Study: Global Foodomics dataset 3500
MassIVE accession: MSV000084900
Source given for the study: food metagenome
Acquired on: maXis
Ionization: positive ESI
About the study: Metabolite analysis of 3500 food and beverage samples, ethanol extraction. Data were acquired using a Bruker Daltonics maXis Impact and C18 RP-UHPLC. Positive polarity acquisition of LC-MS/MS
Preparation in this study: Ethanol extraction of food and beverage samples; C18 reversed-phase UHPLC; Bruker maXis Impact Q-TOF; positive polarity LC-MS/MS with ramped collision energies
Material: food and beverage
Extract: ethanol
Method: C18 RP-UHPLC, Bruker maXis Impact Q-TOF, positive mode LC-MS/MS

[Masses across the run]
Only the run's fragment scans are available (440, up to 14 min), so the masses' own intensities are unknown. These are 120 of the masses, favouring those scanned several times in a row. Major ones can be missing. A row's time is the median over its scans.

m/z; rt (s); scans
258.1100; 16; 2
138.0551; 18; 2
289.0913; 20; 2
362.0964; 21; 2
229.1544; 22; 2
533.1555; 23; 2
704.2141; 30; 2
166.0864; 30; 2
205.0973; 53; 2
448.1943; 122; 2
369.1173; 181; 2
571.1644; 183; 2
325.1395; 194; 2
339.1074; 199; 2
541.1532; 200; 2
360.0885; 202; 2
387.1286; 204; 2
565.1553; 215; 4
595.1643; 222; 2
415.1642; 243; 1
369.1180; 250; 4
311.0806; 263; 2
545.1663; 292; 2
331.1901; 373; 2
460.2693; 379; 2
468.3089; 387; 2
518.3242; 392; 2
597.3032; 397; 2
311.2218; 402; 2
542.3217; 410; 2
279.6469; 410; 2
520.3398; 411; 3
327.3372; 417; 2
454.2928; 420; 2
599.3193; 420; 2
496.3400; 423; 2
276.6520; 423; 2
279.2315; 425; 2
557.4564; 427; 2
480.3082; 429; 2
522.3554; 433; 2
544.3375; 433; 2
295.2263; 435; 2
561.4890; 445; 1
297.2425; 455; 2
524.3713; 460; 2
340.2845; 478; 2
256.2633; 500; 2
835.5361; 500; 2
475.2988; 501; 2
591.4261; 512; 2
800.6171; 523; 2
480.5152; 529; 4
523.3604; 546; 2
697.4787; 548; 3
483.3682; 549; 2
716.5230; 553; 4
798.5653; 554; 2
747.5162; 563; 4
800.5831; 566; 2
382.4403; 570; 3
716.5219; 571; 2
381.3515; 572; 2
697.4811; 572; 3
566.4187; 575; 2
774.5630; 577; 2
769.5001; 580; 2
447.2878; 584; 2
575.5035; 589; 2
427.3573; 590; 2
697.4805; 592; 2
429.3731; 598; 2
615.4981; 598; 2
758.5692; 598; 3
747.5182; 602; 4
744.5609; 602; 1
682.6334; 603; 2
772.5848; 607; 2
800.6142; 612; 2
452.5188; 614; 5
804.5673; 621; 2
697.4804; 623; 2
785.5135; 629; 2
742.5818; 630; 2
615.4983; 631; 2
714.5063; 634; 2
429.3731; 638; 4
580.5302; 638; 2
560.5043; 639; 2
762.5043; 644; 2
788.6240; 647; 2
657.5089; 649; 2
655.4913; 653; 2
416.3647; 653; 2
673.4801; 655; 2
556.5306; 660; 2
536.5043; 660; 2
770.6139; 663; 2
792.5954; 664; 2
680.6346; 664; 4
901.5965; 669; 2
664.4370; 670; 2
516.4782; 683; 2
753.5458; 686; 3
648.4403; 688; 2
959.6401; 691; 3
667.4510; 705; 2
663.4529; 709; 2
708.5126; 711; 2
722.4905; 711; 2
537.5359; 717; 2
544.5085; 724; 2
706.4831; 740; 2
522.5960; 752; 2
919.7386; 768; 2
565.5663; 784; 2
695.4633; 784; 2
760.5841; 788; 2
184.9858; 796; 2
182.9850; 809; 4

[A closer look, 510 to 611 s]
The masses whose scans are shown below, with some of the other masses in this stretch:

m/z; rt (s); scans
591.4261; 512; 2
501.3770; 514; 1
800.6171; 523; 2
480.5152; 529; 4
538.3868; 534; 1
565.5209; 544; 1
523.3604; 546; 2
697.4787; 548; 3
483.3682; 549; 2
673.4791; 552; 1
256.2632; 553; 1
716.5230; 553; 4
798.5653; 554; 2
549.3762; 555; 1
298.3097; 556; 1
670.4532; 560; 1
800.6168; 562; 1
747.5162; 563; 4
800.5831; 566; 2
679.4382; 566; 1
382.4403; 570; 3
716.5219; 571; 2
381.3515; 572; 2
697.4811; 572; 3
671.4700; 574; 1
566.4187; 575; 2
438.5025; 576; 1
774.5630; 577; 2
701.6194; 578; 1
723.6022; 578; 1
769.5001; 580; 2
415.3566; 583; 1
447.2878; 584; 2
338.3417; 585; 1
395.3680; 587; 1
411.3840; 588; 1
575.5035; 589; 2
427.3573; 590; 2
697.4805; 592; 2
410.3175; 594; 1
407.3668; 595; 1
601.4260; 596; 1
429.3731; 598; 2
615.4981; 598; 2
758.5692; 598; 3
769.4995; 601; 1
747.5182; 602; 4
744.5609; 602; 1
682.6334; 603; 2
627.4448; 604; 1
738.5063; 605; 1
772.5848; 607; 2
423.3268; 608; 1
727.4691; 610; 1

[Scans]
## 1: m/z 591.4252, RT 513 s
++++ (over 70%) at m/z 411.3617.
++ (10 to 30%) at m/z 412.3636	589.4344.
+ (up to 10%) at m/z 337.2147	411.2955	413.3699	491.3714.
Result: Precursor loses C6H12O6 to 411.3617. C35H59O7+; most likely C35H58O7 as [M+H]+. No structure assigned.

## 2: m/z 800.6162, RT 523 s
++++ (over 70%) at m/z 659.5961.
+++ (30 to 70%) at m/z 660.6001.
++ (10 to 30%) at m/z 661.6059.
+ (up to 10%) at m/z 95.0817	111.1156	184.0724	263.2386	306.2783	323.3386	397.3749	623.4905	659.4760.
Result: The ion is C45H87NO8P+.

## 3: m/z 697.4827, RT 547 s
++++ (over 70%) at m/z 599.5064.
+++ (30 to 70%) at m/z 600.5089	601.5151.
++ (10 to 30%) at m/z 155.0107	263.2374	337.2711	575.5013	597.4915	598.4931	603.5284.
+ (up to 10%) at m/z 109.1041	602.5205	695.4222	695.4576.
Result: Precursor loses H3PO4 to 599.5064. C39H70O8P+; most likely C39H69O8P as [M+H]+. No structure assigned. Estimated probability 0.81. Class: Glycerophospholipids. This scan alone may not settle the call.

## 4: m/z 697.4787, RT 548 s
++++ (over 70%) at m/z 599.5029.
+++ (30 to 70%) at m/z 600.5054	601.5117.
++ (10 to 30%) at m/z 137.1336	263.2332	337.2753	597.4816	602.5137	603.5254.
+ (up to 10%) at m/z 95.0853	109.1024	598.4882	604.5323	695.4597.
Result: Precursor loses H3PO4 to 599.5029. Ion formula probably C39H70O8P+. This scan alone may not settle the call.

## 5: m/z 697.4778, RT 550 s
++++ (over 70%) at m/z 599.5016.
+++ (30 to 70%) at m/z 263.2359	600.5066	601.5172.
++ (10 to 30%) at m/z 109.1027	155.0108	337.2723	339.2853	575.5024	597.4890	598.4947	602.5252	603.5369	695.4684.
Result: Precursor loses H3PO4 to 599.5016. Ion formula probably C39H70O8P+. This scan alone may not settle the call.

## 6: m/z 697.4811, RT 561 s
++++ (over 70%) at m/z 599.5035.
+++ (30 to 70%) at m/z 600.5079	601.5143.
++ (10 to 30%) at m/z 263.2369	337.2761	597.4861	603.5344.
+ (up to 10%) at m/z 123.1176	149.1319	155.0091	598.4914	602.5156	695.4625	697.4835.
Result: Tentatively the lipid PA 36:4 (C39H69O8P, [M+H]+). This scan alone may not settle the call. Estimated probability 0.56.

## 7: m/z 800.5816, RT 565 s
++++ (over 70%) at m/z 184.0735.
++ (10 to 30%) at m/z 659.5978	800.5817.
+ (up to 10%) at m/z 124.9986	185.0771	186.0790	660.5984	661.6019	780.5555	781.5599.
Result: Likely the lipid PC 36:3;O (C44H82NO9P, [M+H]+). Estimated probability 0.85.

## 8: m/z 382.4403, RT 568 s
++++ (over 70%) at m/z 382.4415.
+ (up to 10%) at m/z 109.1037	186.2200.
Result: Ion formula probably C26H56N+. This scan alone may not settle the call.

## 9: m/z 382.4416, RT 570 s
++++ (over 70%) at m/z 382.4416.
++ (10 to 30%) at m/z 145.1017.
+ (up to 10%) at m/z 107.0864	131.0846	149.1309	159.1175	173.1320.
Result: Ion formula probably C26H56N+. This scan alone may not settle the call.

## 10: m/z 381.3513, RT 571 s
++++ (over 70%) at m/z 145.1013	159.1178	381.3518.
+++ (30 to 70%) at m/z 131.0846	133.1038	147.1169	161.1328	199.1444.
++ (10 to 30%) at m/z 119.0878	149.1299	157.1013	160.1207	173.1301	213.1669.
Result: Low-mass fragments fit 161.1328 C12H17+, 159.1178 C12H15+, 157.1013 C12H13+, 147.1169 C11H15+, 145.1013 C11H13+. No confident formula. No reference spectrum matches.

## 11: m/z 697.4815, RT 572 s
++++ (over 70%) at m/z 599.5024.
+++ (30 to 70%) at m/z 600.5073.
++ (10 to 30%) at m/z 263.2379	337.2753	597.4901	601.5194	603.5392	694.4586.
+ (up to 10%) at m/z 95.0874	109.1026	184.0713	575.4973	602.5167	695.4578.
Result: The ion is C39H70O8P+. This scan alone may not settle the call.

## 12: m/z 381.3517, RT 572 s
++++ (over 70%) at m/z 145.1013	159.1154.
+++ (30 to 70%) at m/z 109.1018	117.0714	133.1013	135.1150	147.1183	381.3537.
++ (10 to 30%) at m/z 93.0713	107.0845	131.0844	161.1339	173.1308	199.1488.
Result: Ion formula probably C28H45+. This spectrum alone may not be enough to confirm it.

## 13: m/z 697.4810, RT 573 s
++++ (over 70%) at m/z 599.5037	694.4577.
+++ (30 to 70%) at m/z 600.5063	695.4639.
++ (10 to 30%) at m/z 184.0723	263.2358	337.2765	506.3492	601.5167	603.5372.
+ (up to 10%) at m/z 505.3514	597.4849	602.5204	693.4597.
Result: Ion formula probably C39H70O8P+. This scan alone may not settle the call.

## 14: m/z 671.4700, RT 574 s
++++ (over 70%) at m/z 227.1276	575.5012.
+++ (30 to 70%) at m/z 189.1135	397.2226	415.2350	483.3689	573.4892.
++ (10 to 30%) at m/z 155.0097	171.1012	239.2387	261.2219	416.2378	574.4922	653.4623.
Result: Precursor loses H2O to 653.4623. Ion formula probably C37H67O10+.

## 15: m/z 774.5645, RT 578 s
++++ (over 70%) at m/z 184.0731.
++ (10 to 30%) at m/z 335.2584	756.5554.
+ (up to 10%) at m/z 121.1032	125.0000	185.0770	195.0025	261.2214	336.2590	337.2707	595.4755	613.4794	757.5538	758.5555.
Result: Precursor loses H2O to 756.5554. C42H81NO9P+; most likely C42H80NO9P as [M+H]+. No structure assigned. Estimated probability 0.75. Class: Glycerophospholipids.

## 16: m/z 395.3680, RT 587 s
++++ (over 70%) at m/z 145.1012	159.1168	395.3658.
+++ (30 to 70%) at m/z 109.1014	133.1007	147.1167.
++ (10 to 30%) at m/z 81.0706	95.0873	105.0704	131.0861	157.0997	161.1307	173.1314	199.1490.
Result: Low-mass fragments fit 159.1168 C12H15+, 147.1167 C11H15+, 145.1012 C11H13+, 131.0861 C10H11+, 109.1014 C8H13+. Formula candidates: C29H47+, score 0.42. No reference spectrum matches.

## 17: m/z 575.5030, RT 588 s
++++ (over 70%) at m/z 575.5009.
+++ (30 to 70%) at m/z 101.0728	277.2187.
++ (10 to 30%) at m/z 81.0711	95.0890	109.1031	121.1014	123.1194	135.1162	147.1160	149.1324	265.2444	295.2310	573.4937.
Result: Low-mass fragments fit 149.1324 C11H17+, 121.1014 C9H13+. No confident formula. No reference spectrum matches.

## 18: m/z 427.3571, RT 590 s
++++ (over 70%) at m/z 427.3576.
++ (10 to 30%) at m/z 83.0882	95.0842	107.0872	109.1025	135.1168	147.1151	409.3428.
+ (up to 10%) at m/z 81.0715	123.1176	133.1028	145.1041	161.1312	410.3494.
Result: Ion formula probably C29H47O2+. This scan alone may not settle the call.

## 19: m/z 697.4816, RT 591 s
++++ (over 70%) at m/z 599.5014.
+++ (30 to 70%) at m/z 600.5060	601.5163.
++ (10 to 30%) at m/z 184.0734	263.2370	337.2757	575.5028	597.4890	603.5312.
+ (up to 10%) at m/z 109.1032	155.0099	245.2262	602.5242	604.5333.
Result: The ion is C39H70O8P+. This scan alone may not settle the call.

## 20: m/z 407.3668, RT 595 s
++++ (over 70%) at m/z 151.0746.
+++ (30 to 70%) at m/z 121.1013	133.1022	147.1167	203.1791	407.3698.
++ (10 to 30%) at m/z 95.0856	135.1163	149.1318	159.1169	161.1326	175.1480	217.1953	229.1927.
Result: Low-mass fragments fit 161.1326 C12H17+, 147.1167 C11H15+, 133.1022 C10H13+, 121.1013 C9H13+, 95.0856 C7H11+. No confident formula. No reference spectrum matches.

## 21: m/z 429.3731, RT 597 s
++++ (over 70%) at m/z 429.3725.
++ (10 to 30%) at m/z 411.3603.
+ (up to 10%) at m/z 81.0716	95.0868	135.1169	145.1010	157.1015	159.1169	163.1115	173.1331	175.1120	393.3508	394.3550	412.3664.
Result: C29H49O2+; most likely C29H48O2 as [M+H]+. No structure assigned. Estimated probability 0.76. Class: Steroids and steroid derivatives. This scan alone may not settle the call.
Possible structures for C29H48O2 [M+H]+ (probability):
- CCC(CCC(C)C1CCC2C3C(=O)C=C4CC(O)CCC4(C)C3CCC12C)C(C)C, p=32%
- CCC(CCC(C)C1CCC2C3CC(O)=C4CC(=O)CCC4(C)C3CCC12C)C(C)C, p=14%
- CCC(CCC(C)C1CCC2C3C(C=O)=C4CC(O)CCC4(C)C3CCC12C)C(C)C, p=9%
- CCC(CCC(C)C1CCC2C3C(=O)C(=O)C4CCCCC4(C)C3CCC12C)C(C)C, p=4%
- not listed, p=41%

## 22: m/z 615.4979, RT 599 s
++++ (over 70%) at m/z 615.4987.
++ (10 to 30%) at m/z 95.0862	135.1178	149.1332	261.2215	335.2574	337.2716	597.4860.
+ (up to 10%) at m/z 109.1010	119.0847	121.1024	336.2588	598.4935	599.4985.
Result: The ion is C39H67O5+. This scan alone may not settle the call.

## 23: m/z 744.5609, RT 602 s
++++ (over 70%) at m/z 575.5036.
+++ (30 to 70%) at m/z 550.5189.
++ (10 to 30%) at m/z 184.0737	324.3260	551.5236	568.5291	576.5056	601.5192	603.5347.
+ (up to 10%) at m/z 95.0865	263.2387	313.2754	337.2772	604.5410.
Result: Precursor loses C6H8O6 to 568.5291. Ion formula probably C41H78NO10+. Estimated probability 0.57.

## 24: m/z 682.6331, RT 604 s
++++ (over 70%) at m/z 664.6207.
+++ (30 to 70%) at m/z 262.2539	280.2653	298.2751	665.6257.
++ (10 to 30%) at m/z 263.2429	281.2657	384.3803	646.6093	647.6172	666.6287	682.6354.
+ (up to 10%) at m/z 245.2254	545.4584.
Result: Ion formula probably C42H84NO5+. This scan alone may not settle the call.

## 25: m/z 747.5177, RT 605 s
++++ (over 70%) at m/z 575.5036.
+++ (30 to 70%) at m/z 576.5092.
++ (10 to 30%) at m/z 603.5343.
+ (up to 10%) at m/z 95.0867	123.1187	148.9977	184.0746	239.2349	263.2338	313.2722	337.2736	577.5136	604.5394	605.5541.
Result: Ion formula probably C40H76O10P+. This ion alone may not settle the call. Estimated probability 0.53.

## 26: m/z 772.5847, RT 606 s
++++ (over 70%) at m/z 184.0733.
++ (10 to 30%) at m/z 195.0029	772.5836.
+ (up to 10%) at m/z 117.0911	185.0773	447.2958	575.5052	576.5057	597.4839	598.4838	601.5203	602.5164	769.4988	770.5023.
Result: Ion formula probably C43H83NO8P+. Estimated probability 0.67.

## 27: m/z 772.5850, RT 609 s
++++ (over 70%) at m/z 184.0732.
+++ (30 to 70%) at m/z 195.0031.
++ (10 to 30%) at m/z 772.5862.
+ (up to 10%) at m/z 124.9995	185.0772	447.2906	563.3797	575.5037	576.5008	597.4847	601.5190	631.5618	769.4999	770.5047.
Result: Ion formula probably C43H83NO8P+. Estimated probability 0.67.

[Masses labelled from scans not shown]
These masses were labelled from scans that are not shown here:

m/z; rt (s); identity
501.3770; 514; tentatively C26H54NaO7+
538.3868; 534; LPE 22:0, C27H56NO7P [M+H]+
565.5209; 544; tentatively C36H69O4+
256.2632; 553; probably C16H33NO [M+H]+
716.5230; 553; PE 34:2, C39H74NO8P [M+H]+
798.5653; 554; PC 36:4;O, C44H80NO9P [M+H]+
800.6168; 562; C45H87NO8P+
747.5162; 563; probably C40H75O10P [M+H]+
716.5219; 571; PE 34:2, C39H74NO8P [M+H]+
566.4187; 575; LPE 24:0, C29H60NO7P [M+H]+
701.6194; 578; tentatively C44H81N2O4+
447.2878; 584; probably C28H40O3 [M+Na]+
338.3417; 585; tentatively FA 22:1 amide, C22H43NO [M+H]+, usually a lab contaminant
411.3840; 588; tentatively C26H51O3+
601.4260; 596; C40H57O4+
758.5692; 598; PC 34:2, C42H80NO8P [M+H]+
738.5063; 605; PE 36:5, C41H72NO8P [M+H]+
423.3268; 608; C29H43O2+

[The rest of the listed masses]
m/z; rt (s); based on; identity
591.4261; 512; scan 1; probably C35H58O7 [M+H]+
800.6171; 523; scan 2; probably C45H87NO8P+
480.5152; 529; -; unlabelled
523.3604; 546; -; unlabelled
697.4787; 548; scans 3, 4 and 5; probably C39H69O8P [M+H]+
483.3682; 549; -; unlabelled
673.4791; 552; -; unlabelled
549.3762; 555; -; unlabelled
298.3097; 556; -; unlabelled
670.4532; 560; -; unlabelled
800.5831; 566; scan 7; likely PC 36:3;O, C44H82NO9P [M+H]+
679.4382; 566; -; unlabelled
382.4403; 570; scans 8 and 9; tentatively C26H56N+
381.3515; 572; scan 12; tentatively C28H45+
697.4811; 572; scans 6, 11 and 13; tentatively PA 36:4, C39H69O8P [M+H]+
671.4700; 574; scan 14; tentatively C37H67O10+
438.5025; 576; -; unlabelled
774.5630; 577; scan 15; probably C42H80NO9P [M+H]+
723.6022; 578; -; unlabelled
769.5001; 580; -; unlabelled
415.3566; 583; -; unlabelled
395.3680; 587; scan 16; unlabelled
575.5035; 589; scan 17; unlabelled
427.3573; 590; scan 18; tentatively C29H47O2+
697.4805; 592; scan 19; probably C39H70O8P+
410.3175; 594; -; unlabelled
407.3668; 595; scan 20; unlabelled
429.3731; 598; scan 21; probably C29H48O2 [M+H]+
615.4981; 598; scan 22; probably C39H67O5+
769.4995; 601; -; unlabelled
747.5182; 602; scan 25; tentatively C40H76O10P+
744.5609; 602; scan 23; tentatively C41H78NO10+
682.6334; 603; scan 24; tentatively C42H84NO5+
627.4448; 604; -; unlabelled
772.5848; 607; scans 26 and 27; tentatively C43H83NO8P+
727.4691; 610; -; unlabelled